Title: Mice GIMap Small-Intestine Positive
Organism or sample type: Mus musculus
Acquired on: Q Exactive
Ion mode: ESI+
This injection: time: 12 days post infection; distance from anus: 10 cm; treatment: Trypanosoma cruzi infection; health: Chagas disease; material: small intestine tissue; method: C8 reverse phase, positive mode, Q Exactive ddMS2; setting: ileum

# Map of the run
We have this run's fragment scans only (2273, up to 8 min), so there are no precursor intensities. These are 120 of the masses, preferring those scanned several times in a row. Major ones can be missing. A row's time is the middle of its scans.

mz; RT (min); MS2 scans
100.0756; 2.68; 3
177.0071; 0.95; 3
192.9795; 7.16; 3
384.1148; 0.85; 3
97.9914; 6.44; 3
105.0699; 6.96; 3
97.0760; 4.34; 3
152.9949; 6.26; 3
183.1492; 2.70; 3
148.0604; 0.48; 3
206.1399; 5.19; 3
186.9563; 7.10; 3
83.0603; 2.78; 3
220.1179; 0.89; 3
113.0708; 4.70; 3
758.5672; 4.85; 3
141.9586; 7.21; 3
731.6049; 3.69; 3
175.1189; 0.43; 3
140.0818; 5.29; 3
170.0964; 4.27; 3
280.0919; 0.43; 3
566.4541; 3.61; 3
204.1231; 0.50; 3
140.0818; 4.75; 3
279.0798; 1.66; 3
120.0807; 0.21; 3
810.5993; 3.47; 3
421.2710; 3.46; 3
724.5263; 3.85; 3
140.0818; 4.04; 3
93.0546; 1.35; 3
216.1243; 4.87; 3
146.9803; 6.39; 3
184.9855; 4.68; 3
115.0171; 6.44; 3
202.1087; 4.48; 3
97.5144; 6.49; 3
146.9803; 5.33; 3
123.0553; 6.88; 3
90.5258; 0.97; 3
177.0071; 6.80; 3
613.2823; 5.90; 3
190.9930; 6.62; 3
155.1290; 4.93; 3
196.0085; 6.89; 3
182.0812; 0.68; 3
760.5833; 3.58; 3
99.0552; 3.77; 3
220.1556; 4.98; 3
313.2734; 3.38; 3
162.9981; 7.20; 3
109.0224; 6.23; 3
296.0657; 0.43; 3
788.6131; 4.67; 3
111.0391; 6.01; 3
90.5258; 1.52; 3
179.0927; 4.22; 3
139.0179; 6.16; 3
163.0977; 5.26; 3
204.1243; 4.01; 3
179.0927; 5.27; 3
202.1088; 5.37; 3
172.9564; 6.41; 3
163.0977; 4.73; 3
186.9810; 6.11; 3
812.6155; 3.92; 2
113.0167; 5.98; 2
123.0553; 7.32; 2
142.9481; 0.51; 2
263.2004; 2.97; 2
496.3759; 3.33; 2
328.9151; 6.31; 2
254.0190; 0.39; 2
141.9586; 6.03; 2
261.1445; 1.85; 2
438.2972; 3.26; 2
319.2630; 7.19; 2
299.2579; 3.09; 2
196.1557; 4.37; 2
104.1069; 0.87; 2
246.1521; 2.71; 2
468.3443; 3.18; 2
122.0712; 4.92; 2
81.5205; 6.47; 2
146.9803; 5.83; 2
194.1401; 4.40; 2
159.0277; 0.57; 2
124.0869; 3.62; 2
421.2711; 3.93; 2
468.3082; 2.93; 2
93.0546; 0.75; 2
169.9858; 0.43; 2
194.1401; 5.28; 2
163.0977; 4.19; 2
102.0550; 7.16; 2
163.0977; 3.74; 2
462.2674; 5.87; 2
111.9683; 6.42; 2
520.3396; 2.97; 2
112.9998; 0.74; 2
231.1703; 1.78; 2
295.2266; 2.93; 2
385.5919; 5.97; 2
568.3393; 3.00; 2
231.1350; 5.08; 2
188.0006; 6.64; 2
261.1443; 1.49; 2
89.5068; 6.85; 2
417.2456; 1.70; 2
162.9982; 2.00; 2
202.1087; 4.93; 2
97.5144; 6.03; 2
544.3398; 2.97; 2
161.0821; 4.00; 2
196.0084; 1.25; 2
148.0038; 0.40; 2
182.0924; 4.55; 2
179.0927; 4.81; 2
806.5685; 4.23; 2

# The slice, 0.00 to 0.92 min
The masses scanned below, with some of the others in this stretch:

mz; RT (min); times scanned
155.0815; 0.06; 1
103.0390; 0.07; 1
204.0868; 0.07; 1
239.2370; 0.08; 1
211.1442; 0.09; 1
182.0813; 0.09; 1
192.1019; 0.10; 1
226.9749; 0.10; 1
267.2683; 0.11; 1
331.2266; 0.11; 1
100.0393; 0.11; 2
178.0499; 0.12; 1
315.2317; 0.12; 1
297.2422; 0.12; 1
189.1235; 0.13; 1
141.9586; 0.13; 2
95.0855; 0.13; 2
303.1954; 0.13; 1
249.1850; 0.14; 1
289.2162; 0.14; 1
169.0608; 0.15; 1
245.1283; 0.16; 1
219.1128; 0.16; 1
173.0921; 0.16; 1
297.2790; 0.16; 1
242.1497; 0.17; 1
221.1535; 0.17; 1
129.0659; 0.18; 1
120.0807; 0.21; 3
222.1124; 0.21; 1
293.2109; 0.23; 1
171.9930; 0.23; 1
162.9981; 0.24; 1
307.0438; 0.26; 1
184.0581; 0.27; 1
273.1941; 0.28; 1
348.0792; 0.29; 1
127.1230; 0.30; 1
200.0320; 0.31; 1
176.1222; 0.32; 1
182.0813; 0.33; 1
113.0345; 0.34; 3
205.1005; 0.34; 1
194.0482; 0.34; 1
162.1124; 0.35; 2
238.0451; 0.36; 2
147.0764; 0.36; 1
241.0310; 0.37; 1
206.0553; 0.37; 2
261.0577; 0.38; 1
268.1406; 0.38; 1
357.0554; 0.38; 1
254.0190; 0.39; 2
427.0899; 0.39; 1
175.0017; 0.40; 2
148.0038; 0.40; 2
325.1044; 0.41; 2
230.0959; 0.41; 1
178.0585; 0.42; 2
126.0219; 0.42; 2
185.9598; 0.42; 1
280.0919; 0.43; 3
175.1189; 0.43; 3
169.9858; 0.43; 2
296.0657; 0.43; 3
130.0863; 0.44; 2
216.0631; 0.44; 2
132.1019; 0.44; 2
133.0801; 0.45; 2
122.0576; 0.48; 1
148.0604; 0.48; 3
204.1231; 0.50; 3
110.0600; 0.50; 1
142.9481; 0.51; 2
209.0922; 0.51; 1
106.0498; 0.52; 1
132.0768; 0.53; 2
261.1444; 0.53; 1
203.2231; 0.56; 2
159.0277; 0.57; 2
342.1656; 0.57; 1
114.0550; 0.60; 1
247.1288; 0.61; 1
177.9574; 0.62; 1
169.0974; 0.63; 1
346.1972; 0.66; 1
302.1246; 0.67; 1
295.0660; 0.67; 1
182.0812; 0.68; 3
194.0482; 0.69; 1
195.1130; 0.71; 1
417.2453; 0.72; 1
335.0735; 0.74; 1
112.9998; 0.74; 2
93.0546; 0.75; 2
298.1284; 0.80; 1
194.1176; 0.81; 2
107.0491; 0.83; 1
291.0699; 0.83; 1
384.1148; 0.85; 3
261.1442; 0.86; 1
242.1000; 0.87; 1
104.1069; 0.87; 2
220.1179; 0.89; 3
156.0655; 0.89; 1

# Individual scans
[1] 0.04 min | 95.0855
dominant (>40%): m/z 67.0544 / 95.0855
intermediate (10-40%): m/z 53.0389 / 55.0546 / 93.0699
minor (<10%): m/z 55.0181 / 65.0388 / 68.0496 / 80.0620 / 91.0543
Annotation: The ion is C7H11+. Estimated probability 1.00.
Assigned peaks: 53.0389 = C4H5+ loss of C3H6 | 55.0546 = C4H7+ loss of C3H4 | 65.0388 = C5H5+ loss of C2H6 | 67.0544 = C5H7+ loss of C2H4 | 95.0855 = C7H11+ precursor

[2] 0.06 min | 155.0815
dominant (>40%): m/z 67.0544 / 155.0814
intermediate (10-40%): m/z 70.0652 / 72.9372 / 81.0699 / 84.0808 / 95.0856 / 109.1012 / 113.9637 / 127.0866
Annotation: The ion is C7H11N2O2+. Estimated probability 0.97.
Assigned peaks: 67.0544 = C5H7+ loss of C2H4N2O2 | 70.0652 = C4H8N+ loss of C3H3NO2 | 81.0699 = C6H9+ loss of CH2N2O2 | 84.0808 = C5H10N+ loss of C2HNO2 | 127.0866 = C6H11N2O+ loss of CO | 155.0814 = C7H11N2O2+ precursor

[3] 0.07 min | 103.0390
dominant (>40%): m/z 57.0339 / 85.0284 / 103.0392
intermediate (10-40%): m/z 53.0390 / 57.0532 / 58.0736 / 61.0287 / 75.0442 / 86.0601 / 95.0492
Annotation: C4H7O3+; most likely C4H6O3 as [M+H]+. No structure assigned. Estimated probability 0.97.
Assigned peaks: 57.0339 = C3H5O+ loss of CH2O2 | 61.0287 = C2H5O2+ loss of C2H2O | 75.0442 = C3H7O2+ loss of CO | 85.0284 = C4H5O2+ loss of H2O | 103.0392 = C4H7O3+ precursor
Chance of each structure for C4H6O3 [M+H]+: 2-Oxobutyric acid, CCC(=O)C(=O)O 12% | 3-hydroxy-2-methoxyprop-2-enal, COC(C=O)=CO 10% | Methyl pyruvate, COC(=O)C(C)=O 5% | Acetoacetic acid, CC(=O)CC(=O)O 4% | not listed 69%

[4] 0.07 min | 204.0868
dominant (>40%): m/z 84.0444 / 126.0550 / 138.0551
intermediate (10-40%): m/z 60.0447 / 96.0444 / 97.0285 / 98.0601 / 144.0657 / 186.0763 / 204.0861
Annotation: [M+H-H2O]+ of N-acetylglucosamine (C8H15NO6); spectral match. CC(=O)NC1C(O)OC(CO)C(O)C1O Could also be N-Acetyl-D-Mannosamine (CC(=O)NC(C=O)C(O)C(O)C(O)CO).
Assigned peaks: 60.0447 = C2H6NO+ | 84.0444 = C4H6NO+ | 96.0444 = C5H6NO+ | 97.0285 = C5H5O2+ | 98.0601 = C5H8NO+ | 126.0550 = C6H8NO2+ loss of C2H6O3 | 138.0551 = C7H8NO2+ | 144.0657 = C6H10NO3+ loss of C2H4O2 | 186.0763 = C8H12NO4+ loss of H2O | 204.0861 = C8H14NO5+ precursor

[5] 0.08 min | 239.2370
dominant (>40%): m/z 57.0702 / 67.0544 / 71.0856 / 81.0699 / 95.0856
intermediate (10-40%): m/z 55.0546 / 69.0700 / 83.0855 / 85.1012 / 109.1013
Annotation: The ion is C16H31O+. Estimated probability 1.00.
Assigned peaks: 55.0546 = C4H7+ | 57.0702 = C4H9+ | 67.0544 = C5H7+ | 69.0700 = C5H9+ | 71.0856 = C5H11+ | 81.0699 = C6H9+ | 83.0855 = C6H11+ | 85.1012 = C6H13+ | 95.0856 = C7H11+ | 109.1013 = C8H13+

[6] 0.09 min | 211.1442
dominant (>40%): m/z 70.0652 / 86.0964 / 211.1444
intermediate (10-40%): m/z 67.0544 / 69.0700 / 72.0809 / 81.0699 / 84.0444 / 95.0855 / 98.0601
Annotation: C11H19N2O2+; most likely C11H18N2O2 as [M+H]+. No structure assigned. Estimated probability 1.00.
Assigned peaks: 67.0544 = C5H7+ | 69.0700 = C5H9+ | 70.0652 = C4H8N+ | 72.0809 = C4H10N+ | 81.0699 = C6H9+ | 84.0444 = C4H6NO+ | 86.0964 = C5H12N+ | 95.0855 = C7H11+ | 98.0601 = C5H8NO+ | 211.1444 = C11H19N2O2+ precursor
Chance of each structure for C11H18N2O2 [M+H]+: Cyclo(proline-leucine), CC(C)CC1NC(=O)C2CCCN2C1=O 30% | not listed 70%

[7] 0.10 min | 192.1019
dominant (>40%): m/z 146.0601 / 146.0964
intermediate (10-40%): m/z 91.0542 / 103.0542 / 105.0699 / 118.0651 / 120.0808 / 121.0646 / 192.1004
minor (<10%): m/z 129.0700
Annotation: The ion is C11H14NO2+. Estimated probability 0.99.
Assigned peaks: 91.0542 = C7H7+ | 103.0542 = C8H7+ loss of C3H7NO2 | 105.0699 = C8H9+ loss of C3H5NO2 | 118.0651 = C8H8N+ loss of C3H6O2 | 120.0808 = C8H10N+ loss of C3H4O2 | 121.0646 = C8H9O+ loss of C3H5NO | 129.0700 = C10H9+ loss of CH5NO2 | 146.0601 = C9H8NO+ loss of C2H6O | 146.0964 = C10H12N+ loss of CH2O2 | 192.1004 = C11H14NO2+ precursor

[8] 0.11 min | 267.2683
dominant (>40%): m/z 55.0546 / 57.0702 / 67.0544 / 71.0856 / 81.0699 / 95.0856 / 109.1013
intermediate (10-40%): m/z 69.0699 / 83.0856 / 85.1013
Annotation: The ion is C18H35O+. Estimated probability 1.00. Class: Fatty Acyls.
Assigned peaks: 55.0546 = C4H7+ | 57.0702 = C4H9+ | 67.0544 = C5H7+ | 69.0699 = C5H9+ | 71.0856 = C5H11+ | 81.0699 = C6H9+ | 83.0856 = C6H11+ | 85.1013 = C6H13+ | 95.0856 = C7H11+ | 109.1013 = C8H13+

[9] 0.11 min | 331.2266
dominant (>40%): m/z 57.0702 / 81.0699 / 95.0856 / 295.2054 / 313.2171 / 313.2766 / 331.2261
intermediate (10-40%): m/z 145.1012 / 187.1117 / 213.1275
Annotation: The ion is C21H31O3+. Estimated probability 1.00. Class: Steroids and steroid derivatives.
Assigned peaks: 57.0702 = C4H9+ | 81.0699 = C6H9+ | 95.0856 = C7H11+ | 145.1012 = C11H13+ | 187.1117 = C13H15O+ | 213.1275 = C15H17O+ | 295.2054 = C21H27O+ loss of 2 H2O | 313.2171 = C21H29O2+ loss of H2O | 331.2261 = C21H31O3+ precursor
Chance of each structure: CC(=O)C1(O)CCC2C3CCC4CC(O)CCC4(C)C3C(=O)CC21C as [M+H-H2O]+ 15% | CC(=O)C1CCC2(O)C3CC=C4CC(O)CCC4(C)C3CC(O)C12C as [M+H-H2O]+ 5% | CC12CCC(O)CC1CCC1C2C(O)CC2(C)C1CCC2(O)C(=O)CO as [M+H-2H2O]+ 4% | not listed 76%

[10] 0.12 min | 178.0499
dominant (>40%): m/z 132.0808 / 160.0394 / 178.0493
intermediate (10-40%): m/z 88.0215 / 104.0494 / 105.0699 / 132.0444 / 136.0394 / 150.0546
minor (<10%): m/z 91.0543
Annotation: The ion is C9H8NO3+. Estimated probability 0.99.
Assigned peaks: 91.0543 = C7H7+ loss of C2HNO3 | 104.0494 = C7H6N+ loss of C2H2O3 | 132.0444 = C8H6NO+ loss of CH2O2 | 136.0394 = C7H6NO2+ loss of C2H2O | 150.0546 = C8H8NO2+ loss of CO | 160.0394 = C9H6NO2+ loss of H2O | 178.0493 = C9H8NO3+ precursor

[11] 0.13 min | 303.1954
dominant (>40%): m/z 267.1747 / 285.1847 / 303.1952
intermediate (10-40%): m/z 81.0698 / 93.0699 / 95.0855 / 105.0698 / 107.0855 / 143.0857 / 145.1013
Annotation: The ion is C19H27O3+. Estimated probability 1.00.
Assigned peaks: 81.0698 = C6H9+ | 93.0699 = C7H9+ | 95.0855 = C7H11+ | 105.0698 = C8H9+ | 107.0855 = C8H11+ | 143.0857 = C11H11+ | 145.1013 = C11H13+ | 267.1747 = C19H23O+ loss of 2 H2O | 285.1847 = C19H25O2+ loss of H2O | 303.1952 = C19H27O3+ precursor
Chance of each structure for C19H26O3 [M+H]+: CC12CCC3C(CC(=O)C4CC(=O)CCC43C)C1CCC2=O 5% | CC12CCC3C(CC(=O)C45OC4CCCC35C)C1CCC2=O 5% | CC12CCC3C(CCC4CC(=O)C(=O)CC43C)C1CCC2=O 3% | not listed 87%

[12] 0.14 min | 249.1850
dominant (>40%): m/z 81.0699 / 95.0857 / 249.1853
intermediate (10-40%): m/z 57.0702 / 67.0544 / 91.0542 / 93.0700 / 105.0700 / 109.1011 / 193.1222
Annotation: Formula only (level 4): C16H24O2, [M+H]+.
Assigned peaks: 57.0702 = C4H9+ | 67.0544 = C5H7+ | 81.0699 = C6H9+ | 91.0542 = C7H7+ | 93.0700 = C7H9+ | 95.0857 = C7H11+ | 105.0700 = C8H9+ | 109.1011 = C8H13+ | 193.1222 = C12H17O2+ loss of C4H8 | 249.1853 = C16H25O2+ precursor

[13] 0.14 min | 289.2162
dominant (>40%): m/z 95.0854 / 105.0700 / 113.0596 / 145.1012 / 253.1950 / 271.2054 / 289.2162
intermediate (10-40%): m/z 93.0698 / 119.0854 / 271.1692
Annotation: The ion is C19H29O2+. Estimated probability 1.00.
Assigned peaks: 93.0698 = C7H9+ | 95.0854 = C7H11+ | 105.0700 = C8H9+ | 113.0596 = C6H9O2+ | 119.0854 = C9H11+ | 145.1012 = C11H13+ | 253.1950 = C19H25+ loss of 2 H2O | 271.2054 = C19H27O+ loss of H2O | 289.2162 = C19H29O2+ precursor

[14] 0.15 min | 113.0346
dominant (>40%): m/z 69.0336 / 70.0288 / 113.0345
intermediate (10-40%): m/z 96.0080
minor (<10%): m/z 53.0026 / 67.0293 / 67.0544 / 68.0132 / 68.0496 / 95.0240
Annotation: The ion is C4H5N2O2+. Estimated probability 1.00. Class: Diazines. Possibly formed in the source.
Assigned peaks: 70.0288 = C3H4NO+ loss of HNCO | 95.0240 = C4H3N2O+ loss of H2O | 96.0080 = C4H2NO2+ loss of NH3 | 113.0345 = C4H5N2O2+ precursor

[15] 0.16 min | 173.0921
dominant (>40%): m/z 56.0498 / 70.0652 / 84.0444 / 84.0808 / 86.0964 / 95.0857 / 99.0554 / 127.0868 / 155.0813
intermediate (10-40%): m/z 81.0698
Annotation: The ion is C7H13N2O3+. Estimated probability 0.96.
Assigned peaks: 56.0498 = C3H6N+ | 70.0652 = C4H8N+ | 81.0698 = C6H9+ loss of CH4N2O3 | 84.0444 = C4H6NO+ loss of C3H7NO2 | 84.0808 = C5H10N+ loss of C2H3NO3 | 86.0964 = C5H12N+ loss of C2HNO3 | 99.0554 = C4H7N2O+ loss of C3H6O2 | 127.0868 = C6H11N2O+ loss of CH2O2 | 155.0813 = C7H11N2O2+ loss of H2O

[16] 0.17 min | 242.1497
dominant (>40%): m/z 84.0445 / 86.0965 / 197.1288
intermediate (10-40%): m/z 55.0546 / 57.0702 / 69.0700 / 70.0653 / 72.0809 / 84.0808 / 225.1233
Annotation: C11H20N3O3+; most likely C11H19N3O3 as [M+H]+. No structure assigned. Estimated probability 0.71. Class: Carboxylic acids and derivatives.
Assigned peaks: 55.0546 = C4H7+ | 57.0702 = C4H9+ | 69.0700 = C5H9+ | 70.0653 = C4H8N+ | 72.0809 = C4H10N+ | 84.0445 = C4H6NO+ | 84.0808 = C5H10N+ | 86.0965 = C5H12N+ | 197.1288 = C10H17N2O2+ loss of CH3NO | 225.1233 = C11H17N2O3+ loss of NH3
Chance of each structure for C11H19N3O3 [M+H]+: CC(C)CC1NC(=O)C(CCC(N)=O)NC1=O 45% | 3-(5-butan-2-yl-3,6-dioxopiperazin-2-yl)propanamide, CCC(C)C1NC(=O)C(CCC(N)=O)NC1=O (in silico) 7% | not listed 48%

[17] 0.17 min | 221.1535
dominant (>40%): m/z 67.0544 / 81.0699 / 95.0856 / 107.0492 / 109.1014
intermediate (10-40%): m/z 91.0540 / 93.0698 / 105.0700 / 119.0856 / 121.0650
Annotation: The ion is C14H21O2+. Estimated probability 1.00.
Assigned peaks: 67.0544 = C5H7+ | 81.0699 = C6H9+ | 91.0540 = C7H7+ | 93.0698 = C7H9+ | 95.0856 = C7H11+ | 105.0700 = C8H9+ | 107.0492 = C7H7O+ | 109.1014 = C8H13+ | 119.0856 = C9H11+ | 121.0650 = C8H9O+

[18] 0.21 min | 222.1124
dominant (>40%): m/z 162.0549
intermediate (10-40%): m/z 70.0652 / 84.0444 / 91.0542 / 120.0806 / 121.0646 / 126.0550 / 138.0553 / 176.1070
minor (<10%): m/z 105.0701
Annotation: C12H16NO3+; most likely C12H15NO3 as [M+H]+. No structure assigned. Estimated probability 0.91.
Assigned peaks: 70.0652 = C4H8N+ | 84.0444 = C4H6NO+ | 91.0542 = C7H7+ | 105.0701 = C8H9+ | 120.0806 = C8H10N+ | 121.0646 = C8H9O+ | 126.0550 = C6H8NO2+ loss of C6H8O | 138.0553 = C7H8NO2+ loss of C5H8O | 162.0549 = C9H8NO2+ loss of C3H8O | 176.1070 = C11H14NO+ loss of CH2O2

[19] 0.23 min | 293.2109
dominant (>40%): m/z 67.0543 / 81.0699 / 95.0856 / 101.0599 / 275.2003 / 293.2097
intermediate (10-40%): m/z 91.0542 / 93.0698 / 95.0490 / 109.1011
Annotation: The ion is C18H29O3+. Estimated probability 1.00.
Assigned peaks: 67.0543 = C5H7+ | 81.0699 = C6H9+ | 91.0542 = C7H7+ | 93.0698 = C7H9+ | 95.0490 = C6H7O+ | 95.0856 = C7H11+ | 101.0599 = C5H9O2+ | 109.1011 = C8H13+ | 275.2003 = C18H27O2+ loss of H2O | 293.2097 = C18H29O3+ precursor

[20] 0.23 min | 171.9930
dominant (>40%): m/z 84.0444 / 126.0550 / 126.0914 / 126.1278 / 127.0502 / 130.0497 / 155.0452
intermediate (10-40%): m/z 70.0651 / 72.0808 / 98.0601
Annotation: Likely iron adduct ion: FeC4H8N2O2+. This scan alone may not settle the call. Estimated probability 0.85.

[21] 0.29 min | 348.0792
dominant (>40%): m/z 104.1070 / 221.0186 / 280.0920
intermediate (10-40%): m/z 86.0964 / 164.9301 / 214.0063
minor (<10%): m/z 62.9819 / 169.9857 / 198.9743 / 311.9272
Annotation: By mass alone: 104.1070 C5H14NO+, 86.0964 C5H12N+. Possible markers: 104.1070 (choline), 86.0964 (leucine or isoleucine immonium).

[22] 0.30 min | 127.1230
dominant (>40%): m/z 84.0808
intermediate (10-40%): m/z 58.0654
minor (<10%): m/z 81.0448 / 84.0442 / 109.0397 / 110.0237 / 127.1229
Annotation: The ion is C7H15N2+. Estimated probability 1.00.
Assigned peaks: 58.0654 = C3H8N+ loss of C4H7N | 84.0808 = C5H10N+ loss of C2H5N | 127.1229 = C7H15N2+ precursor

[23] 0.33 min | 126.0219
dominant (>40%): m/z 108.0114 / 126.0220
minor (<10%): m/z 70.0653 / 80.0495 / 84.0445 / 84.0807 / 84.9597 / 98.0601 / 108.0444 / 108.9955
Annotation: [M+H]+ of C2H7NO3S: Taurine, NCCS(=O)(=O)O. Estimated probability 0.97. Class: Organic sulfonic acids and derivatives.
Assigned peaks: 108.0114 = C2H6NO2S+ loss of H2O | 108.9955 = C2H5O3S+ loss of NH3 | 126.0220 = C2H8NO3S+ precursor
Chance of each structure for C2H7NO3S [M+H]+: Taurine, NCCS(=O)(=O)O 97% | not listed 3%

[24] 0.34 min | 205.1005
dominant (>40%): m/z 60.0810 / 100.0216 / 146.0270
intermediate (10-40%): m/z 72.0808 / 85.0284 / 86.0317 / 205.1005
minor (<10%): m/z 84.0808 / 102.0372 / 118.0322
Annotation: Best ion formula, uncertain: C8H17N2O2S+. Estimated probability 0.69. Class: Carboxylic acids and derivatives.
Assigned peaks: 60.0810 = C3H10N+ | 72.0808 = C4H10N+ | 84.0808 = C5H10N+ | 85.0284 = C4H5O2+ | 100.0216 = C4H6NS+ | 102.0372 = C4H8NS+ | 118.0322 = C4H8NOS+ loss of C4H9NO | 146.0270 = C5H8NO2S+ loss of C3H9N | 205.1005 = C8H17N2O2S+ precursor
Chance of each structure for C8H17N2O2S [M]+: C[N+](C)(C)CC1NC(C(=O)O)CS1 (in silico) 17% | not listed 83%

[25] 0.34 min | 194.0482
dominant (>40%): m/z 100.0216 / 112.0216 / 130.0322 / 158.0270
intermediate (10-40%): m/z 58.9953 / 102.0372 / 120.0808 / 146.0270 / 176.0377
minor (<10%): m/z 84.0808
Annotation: C6H12NO4S+; most likely C6H11NO4S as [M+H]+. No structure assigned. Estimated probability 0.93. Class: Carboxylic acids and derivatives.
Assigned peaks: 58.9953 = C2H3S+ | 84.0808 = C5H10N+ | 100.0216 = C4H6NS+ loss of C2H6O4 | 102.0372 = C4H8NS+ loss of C2H4O4 | 112.0216 = C5H6NS+ | 130.0322 = C5H8NOS+ loss of CH2O2 + H2O | 146.0270 = C5H8NO2S+ loss of CH4O2 | 158.0270 = C6H8NO2S+ loss of 2 H2O | 176.0377 = C6H10NO3S+ loss of H2O
Chance of each structure for C6H11NO4S [M+H]+: 2-(1,2-dihydroxyethyl)-1,3-thiazolidine-4-carboxylic acid, O=C(O)C1CSC(C(O)CO)N1 16% | not listed 84%

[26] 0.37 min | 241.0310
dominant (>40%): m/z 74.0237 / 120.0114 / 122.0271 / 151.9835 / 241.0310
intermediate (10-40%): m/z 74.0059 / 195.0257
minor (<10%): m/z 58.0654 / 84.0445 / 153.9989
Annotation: Neutral formula C6H12N2O4S2 ([M+H]+); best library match Cystine, SMILES NC(CSSCC(N)C(=O)O)C(=O)O.
Assigned peaks: 74.0059 = C2H4NS+ | 74.0237 = C2H4NO2+ | 120.0114 = C3H6NO2S+ | 122.0271 = C3H8NO2S+ | 151.9835 = C3H6NO2S2+ loss of C3H7NO2 | 153.9989 = C3H8NO2S2+ loss of C3H5NO2 | 195.0257 = C5H11N2O2S2+ loss of CH2O2 | 241.0310 = C6H13N2O4S2+ precursor

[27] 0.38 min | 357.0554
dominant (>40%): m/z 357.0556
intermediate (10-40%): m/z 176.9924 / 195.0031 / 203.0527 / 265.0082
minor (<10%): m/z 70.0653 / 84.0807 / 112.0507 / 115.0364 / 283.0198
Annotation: Neutral losses: C6H10O5 to 195.0031, C6H12O6 to 176.9924. By mass alone: 112.0507 C4H6N3O+, 84.0807 C5H10N+, 70.0653 C4H8N+.

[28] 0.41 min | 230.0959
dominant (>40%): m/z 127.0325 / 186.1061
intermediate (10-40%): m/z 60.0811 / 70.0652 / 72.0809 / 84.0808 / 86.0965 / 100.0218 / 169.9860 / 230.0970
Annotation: The ion is C9H16N3O2S+. Estimated probability 1.00.
Assigned peaks: 60.0811 = C3H10N+ | 70.0652 = C4H8N+ | 72.0809 = C4H10N+ | 84.0808 = C5H10N+ | 86.0965 = C5H12N+ | 100.0218 = C4H6NS+ | 127.0325 = C5H7N2S+ | 186.1061 = C8H16N3S+ loss of CO2 | 230.0970 = C9H16N3O2S+ precursor

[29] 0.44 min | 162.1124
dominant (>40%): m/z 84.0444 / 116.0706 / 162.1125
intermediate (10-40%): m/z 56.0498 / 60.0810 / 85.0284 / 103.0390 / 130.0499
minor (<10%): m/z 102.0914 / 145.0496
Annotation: The ion is C7H16NO3+. Estimated probability 1.00. Class: Organonitrogen compounds.
Assigned peaks: 56.0498 = C3H6N+ | 60.0810 = C3H10N+ | 84.0444 = C4H6NO+ | 85.0284 = C4H5O2+ | 102.0914 = C5H12NO+ loss of C2H4O2 | 103.0390 = C4H7O3+ loss of C3H9N | 116.0706 = C5H10NO2+ loss of C2H6O | 162.1125 = C7H16NO3+ precursor

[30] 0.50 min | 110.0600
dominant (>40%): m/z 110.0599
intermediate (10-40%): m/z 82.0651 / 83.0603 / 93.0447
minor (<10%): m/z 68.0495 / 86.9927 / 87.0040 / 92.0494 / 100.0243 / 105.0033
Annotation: The ion is C6H8NO+.

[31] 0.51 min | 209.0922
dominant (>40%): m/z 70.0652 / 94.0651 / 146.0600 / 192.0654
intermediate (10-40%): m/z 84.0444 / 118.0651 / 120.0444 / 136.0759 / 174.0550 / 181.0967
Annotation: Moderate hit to Kynurenine, C(N)(CC(=O)c1ccccc1N)C(=O)O; C10H12N2O3 as [M+H]+. The formula is firmer than the structure. Class: Organic oxygen compounds / Organooxygen compounds.
Assigned peaks: 94.0651 = C6H8N+ | 118.0651 = C8H8N+ loss of C2H5NO3 | 120.0444 = C7H6NO+ loss of C3H7NO2 | 136.0759 = C8H10NO+ loss of C2H3NO2 | 146.0600 = C9H8NO+ loss of CH5NO2 | 174.0550 = C10H8NO2+ loss of H2O + NH3 | 192.0654 = C10H10NO3+ loss of NH3

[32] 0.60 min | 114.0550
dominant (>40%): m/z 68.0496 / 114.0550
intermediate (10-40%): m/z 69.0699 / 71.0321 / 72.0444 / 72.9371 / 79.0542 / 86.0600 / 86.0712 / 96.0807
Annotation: C5H8NO2+; most likely C5H7NO2 as [M+H]+. No structure assigned.

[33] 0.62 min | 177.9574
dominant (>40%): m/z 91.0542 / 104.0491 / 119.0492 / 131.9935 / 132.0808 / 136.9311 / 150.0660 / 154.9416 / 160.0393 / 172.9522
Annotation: No annotation.

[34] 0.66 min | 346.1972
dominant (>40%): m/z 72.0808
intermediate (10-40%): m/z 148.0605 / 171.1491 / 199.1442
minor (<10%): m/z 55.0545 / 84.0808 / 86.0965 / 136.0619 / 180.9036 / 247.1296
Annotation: Tentatively Val-Val-Glu, CC(C)C(N)C(=O)NC(C(=O)NC(CCC(=O)O)C(=O)O)C(C)C or a related isomer (C15H27N3O6, [M+H]+). Estimated probability 0.65. Class: Polypeptides.
Assigned peaks: 55.0545 = C4H7+ | 72.0808 = C4H10N+ | 84.0808 = C5H10N+ | 86.0965 = C5H12N+ | 148.0605 = C5H10NO4+ | 171.1491 = C9H19N2O+ | 199.1442 = C10H19N2O2+ | 247.1296 = C10H19N2O5+ loss of C5H9NO

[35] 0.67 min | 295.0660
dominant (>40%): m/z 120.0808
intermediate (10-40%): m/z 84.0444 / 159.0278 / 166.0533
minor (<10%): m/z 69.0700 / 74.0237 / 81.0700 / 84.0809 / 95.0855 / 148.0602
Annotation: By mass alone: 84.0809 C5H10N+, 84.0444 C4H6NO+, 81.0700 C6H9+, 74.0237 C2H4NO2+, 69.0700 C5H9+.

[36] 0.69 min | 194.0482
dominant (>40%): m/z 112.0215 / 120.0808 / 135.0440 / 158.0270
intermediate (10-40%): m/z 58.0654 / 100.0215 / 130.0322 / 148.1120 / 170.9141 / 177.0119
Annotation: The ion is C6H12NO4S+. Another ion of the same compound would help confirm this.

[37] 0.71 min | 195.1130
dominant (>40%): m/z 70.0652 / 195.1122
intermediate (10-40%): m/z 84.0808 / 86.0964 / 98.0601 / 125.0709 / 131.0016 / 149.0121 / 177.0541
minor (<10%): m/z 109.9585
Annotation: Tentatively O=C1C2CCCN2C(=O)C2CCCN12 or a related isomer (C10H14N2O2, [M+H]+). Estimated probability 0.64.
Assigned peaks: 70.0652 = C4H8N+ | 84.0808 = C5H10N+ | 86.0964 = C5H12N+ | 98.0601 = C5H8NO+ loss of C5H7NO | 125.0709 = C6H9N2O+ loss of C4H6O | 195.1122 = C10H15N2O2+ precursor

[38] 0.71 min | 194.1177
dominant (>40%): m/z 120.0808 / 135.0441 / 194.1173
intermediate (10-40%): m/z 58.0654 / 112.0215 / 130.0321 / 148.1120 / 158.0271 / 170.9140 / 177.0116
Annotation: C11H16NO2+; most likely C11H15NO2 as [M+H]+. No structure assigned. Estimated probability 0.79.
Assigned peaks: 58.0654 = C3H8N+ | 120.0808 = C8H10N+ loss of C3H6O2 | 135.0441 = C8H7O2+ loss of C3H9N | 148.1120 = C10H14N+ loss of CH2O2 | 194.1173 = C11H16NO2+ precursor

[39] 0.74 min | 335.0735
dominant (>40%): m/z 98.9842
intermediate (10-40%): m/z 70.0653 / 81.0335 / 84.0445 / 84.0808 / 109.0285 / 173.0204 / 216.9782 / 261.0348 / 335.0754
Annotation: Neutral losses: C6H10O5 to 173.0204. By mass alone: 109.0285 C6H5O2+, 84.0808 C5H10N+, 84.0445 C4H6NO+, 81.0335 C5H5O+, 70.0653 C4H8N+. Possible markers: 84.0808 (lysine or pipecolate immonium).

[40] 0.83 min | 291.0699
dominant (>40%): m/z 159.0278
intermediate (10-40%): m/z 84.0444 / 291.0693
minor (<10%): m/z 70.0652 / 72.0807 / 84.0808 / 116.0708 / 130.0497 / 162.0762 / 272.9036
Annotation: Likely Inosine, O=c1nc[nH]c2c1ncn2C1OC(CO)C(O)C1O (C10H12N4O5, [M+Na]+). Estimated probability 0.79. Class: Purine nucleosides.
Assigned peaks: 70.0652 = C4H8N+ | 84.0444 = C4H6NO+ | 116.0708 = C5H10NO2+ | 130.0497 = C5H8NO3+ | 159.0278 = C5H4N4NaO+ | 291.0693 = C10H12N4NaO5+ precursor
Chance of each structure for C10H12N4O5 [M+Na]+: Inosine, O=c1nc[nH]c2c1ncn2C1OC(CO)C(O)C1O 79% | not listed 21%

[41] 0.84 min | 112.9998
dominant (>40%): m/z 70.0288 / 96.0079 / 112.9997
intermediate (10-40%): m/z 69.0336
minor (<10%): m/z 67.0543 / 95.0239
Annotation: Unassigned.

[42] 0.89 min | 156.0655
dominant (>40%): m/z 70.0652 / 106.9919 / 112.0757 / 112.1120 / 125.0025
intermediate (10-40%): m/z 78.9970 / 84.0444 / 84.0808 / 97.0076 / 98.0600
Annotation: The ion is C7H10NO3+. Another ion of the same compound would help confirm this. Much of the strong signal is not assigned to this ion.

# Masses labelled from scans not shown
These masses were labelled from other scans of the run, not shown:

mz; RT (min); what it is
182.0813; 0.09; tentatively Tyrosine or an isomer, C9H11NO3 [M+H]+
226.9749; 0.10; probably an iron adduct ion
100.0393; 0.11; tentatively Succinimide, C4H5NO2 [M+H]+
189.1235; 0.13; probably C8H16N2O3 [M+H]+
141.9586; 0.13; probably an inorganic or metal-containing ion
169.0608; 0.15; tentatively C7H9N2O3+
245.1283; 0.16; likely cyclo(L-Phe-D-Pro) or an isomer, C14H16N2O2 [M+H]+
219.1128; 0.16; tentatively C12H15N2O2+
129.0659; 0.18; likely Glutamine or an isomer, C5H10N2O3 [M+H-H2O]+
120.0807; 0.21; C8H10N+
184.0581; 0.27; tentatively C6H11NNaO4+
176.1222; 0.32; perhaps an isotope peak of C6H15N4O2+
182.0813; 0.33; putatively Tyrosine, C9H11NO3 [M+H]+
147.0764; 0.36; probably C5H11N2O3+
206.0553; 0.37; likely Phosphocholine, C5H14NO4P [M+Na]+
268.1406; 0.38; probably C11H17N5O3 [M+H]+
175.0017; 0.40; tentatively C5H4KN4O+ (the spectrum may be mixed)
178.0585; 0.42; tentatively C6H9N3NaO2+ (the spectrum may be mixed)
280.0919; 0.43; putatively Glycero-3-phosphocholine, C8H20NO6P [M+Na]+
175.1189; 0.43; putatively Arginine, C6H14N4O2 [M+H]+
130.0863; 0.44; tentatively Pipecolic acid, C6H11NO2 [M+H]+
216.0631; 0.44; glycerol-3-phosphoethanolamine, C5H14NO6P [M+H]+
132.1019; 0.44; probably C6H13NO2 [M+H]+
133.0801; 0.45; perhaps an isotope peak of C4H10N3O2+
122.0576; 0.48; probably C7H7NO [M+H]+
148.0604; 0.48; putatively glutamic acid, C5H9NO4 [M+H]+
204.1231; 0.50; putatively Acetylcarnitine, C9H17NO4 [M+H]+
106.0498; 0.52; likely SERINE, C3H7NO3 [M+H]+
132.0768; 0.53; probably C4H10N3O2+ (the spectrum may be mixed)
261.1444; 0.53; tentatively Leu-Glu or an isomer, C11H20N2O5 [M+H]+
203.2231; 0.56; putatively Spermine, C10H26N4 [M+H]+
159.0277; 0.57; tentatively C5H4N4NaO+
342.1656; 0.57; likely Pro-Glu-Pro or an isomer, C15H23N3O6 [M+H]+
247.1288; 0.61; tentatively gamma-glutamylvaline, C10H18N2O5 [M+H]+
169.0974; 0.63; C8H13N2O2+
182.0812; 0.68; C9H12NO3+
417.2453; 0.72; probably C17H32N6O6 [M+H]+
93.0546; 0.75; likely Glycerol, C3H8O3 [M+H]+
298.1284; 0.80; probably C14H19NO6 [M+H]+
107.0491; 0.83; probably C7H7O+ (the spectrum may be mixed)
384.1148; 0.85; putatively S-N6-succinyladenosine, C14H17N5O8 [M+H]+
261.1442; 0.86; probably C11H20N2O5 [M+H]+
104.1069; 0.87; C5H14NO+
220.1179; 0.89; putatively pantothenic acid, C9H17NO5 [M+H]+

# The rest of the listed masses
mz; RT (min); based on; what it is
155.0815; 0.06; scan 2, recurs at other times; C7H11N2O2+ (perhaps background, or a peak's tail)
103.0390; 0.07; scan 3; probably C4H6O3 [M+H]+
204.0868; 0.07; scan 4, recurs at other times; putatively N-acetylglucosamine or an isomer, C8H15NO6 [M+H-H2O]+ (perhaps background, or a peak's tail)
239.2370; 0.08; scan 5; C16H31O+
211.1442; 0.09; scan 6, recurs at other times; probably C11H18N2O2 [M+H]+ (perhaps background, or a peak's tail)
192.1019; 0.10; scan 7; C11H14NO2+
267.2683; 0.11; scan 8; C18H35O+
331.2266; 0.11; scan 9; C21H31O3+
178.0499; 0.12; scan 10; C9H8NO3+
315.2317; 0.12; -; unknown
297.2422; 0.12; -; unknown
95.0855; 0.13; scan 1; C7H11+
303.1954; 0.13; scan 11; C19H27O3+
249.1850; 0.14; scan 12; probably C16H24O2 [M+H]+
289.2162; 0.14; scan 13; C19H29O2+
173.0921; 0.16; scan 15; C7H13N2O3+
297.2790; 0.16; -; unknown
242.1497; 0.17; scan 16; probably C11H19N3O3 [M+H]+
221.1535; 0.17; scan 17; C14H21O2+
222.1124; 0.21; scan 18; probably C12H15NO3 [M+H]+
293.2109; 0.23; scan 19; C18H29O3+
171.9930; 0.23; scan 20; probably an iron adduct ion
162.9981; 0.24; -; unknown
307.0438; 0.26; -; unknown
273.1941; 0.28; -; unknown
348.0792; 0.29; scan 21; unknown
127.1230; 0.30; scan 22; C7H15N2+
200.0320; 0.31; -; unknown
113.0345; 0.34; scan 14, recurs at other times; C4H5N2O2+ (perhaps background, or a peak's tail)
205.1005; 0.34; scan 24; tentatively C8H17N2O2S+
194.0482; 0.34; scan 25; probably C6H11NO4S [M+H]+
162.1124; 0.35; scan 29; C7H16NO3+
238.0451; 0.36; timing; probably [M+Na]+ of the molecule that gives 216.0631 (glycerol-3-phosphoethanolamine)
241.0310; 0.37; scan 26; putatively Cystine, C6H12N2O4S2 [M+H]+
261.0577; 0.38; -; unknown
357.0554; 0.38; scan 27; unknown
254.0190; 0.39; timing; probably [M+K]+ of the molecule that gives 216.0631 (glycerol-3-phosphoethanolamine)
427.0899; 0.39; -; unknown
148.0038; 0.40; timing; probably [M+Na]+ of the molecule that gives 126.0219 (Taurine)
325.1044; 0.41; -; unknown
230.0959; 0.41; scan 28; C9H16N3O2S+
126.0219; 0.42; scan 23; Taurine, C2H7NO3S [M+H]+
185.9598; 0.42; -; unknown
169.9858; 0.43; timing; probably [M+2Na-H]+ of the molecule that gives 126.0219 (Taurine)
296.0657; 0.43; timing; probably [M+K]+ of the molecule that gives 280.0919 (putatively Glycero-3-phosphocholine)
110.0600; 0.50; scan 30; probably C6H8NO+
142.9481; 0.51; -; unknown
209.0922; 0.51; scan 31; tentatively Kynurenine or an isomer, C10H12N2O3 [M+H]+
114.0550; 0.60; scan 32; probably C5H7NO2 [M+H]+
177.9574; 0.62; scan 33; unknown
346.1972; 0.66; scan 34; tentatively Val-Val-Glu or an isomer, C15H27N3O6 [M+H]+
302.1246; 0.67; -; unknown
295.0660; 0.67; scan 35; unknown
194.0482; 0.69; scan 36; probably C6H12NO4S+
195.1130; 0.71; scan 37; tentatively O=C1C2CCCN2C(=O)C2CCCN12 or an isomer, C10H14N2O2 [M+H]+
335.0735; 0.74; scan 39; unknown
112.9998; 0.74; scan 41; unknown
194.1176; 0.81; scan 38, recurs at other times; probably C11H15NO2 [M+H]+ (perhaps background, or a peak's tail)
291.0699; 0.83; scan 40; likely Inosine, C10H12N4O5 [M+Na]+
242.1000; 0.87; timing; probably [M+Na]+ of the molecule that gives 220.1179 (putatively pantothenic acid)
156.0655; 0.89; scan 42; probably C7H10NO3+ (the spectrum may be mixed)

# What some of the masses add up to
- At 0.42 min, 3 masses probably come from one molecule, Taurine (C2H7NO3S): 126.0219 [M+H]+, 148.0038 [M+Na]+ and 169.9858 [M+2Na-H]+.
- At 0.43 min, 2 masses probably come from one molecule, putatively Glycero-3-phosphocholine (C8H20NO6P): 280.0919 [M+Na]+ and 296.0657 [M+K]+.
- At 0.44 min, 3 masses probably come from one molecule, glycerol-3-phosphoethanolamine (C5H14NO6P): 216.0631 [M+H]+, 238.0451 [M+Na]+ and 254.0190 [M+K]+.
- At 0.89 min, 2 masses probably come from one molecule, putatively pantothenic acid (C9H17NO5): 220.1179 [M+H]+ and 242.1000 [M+Na]+.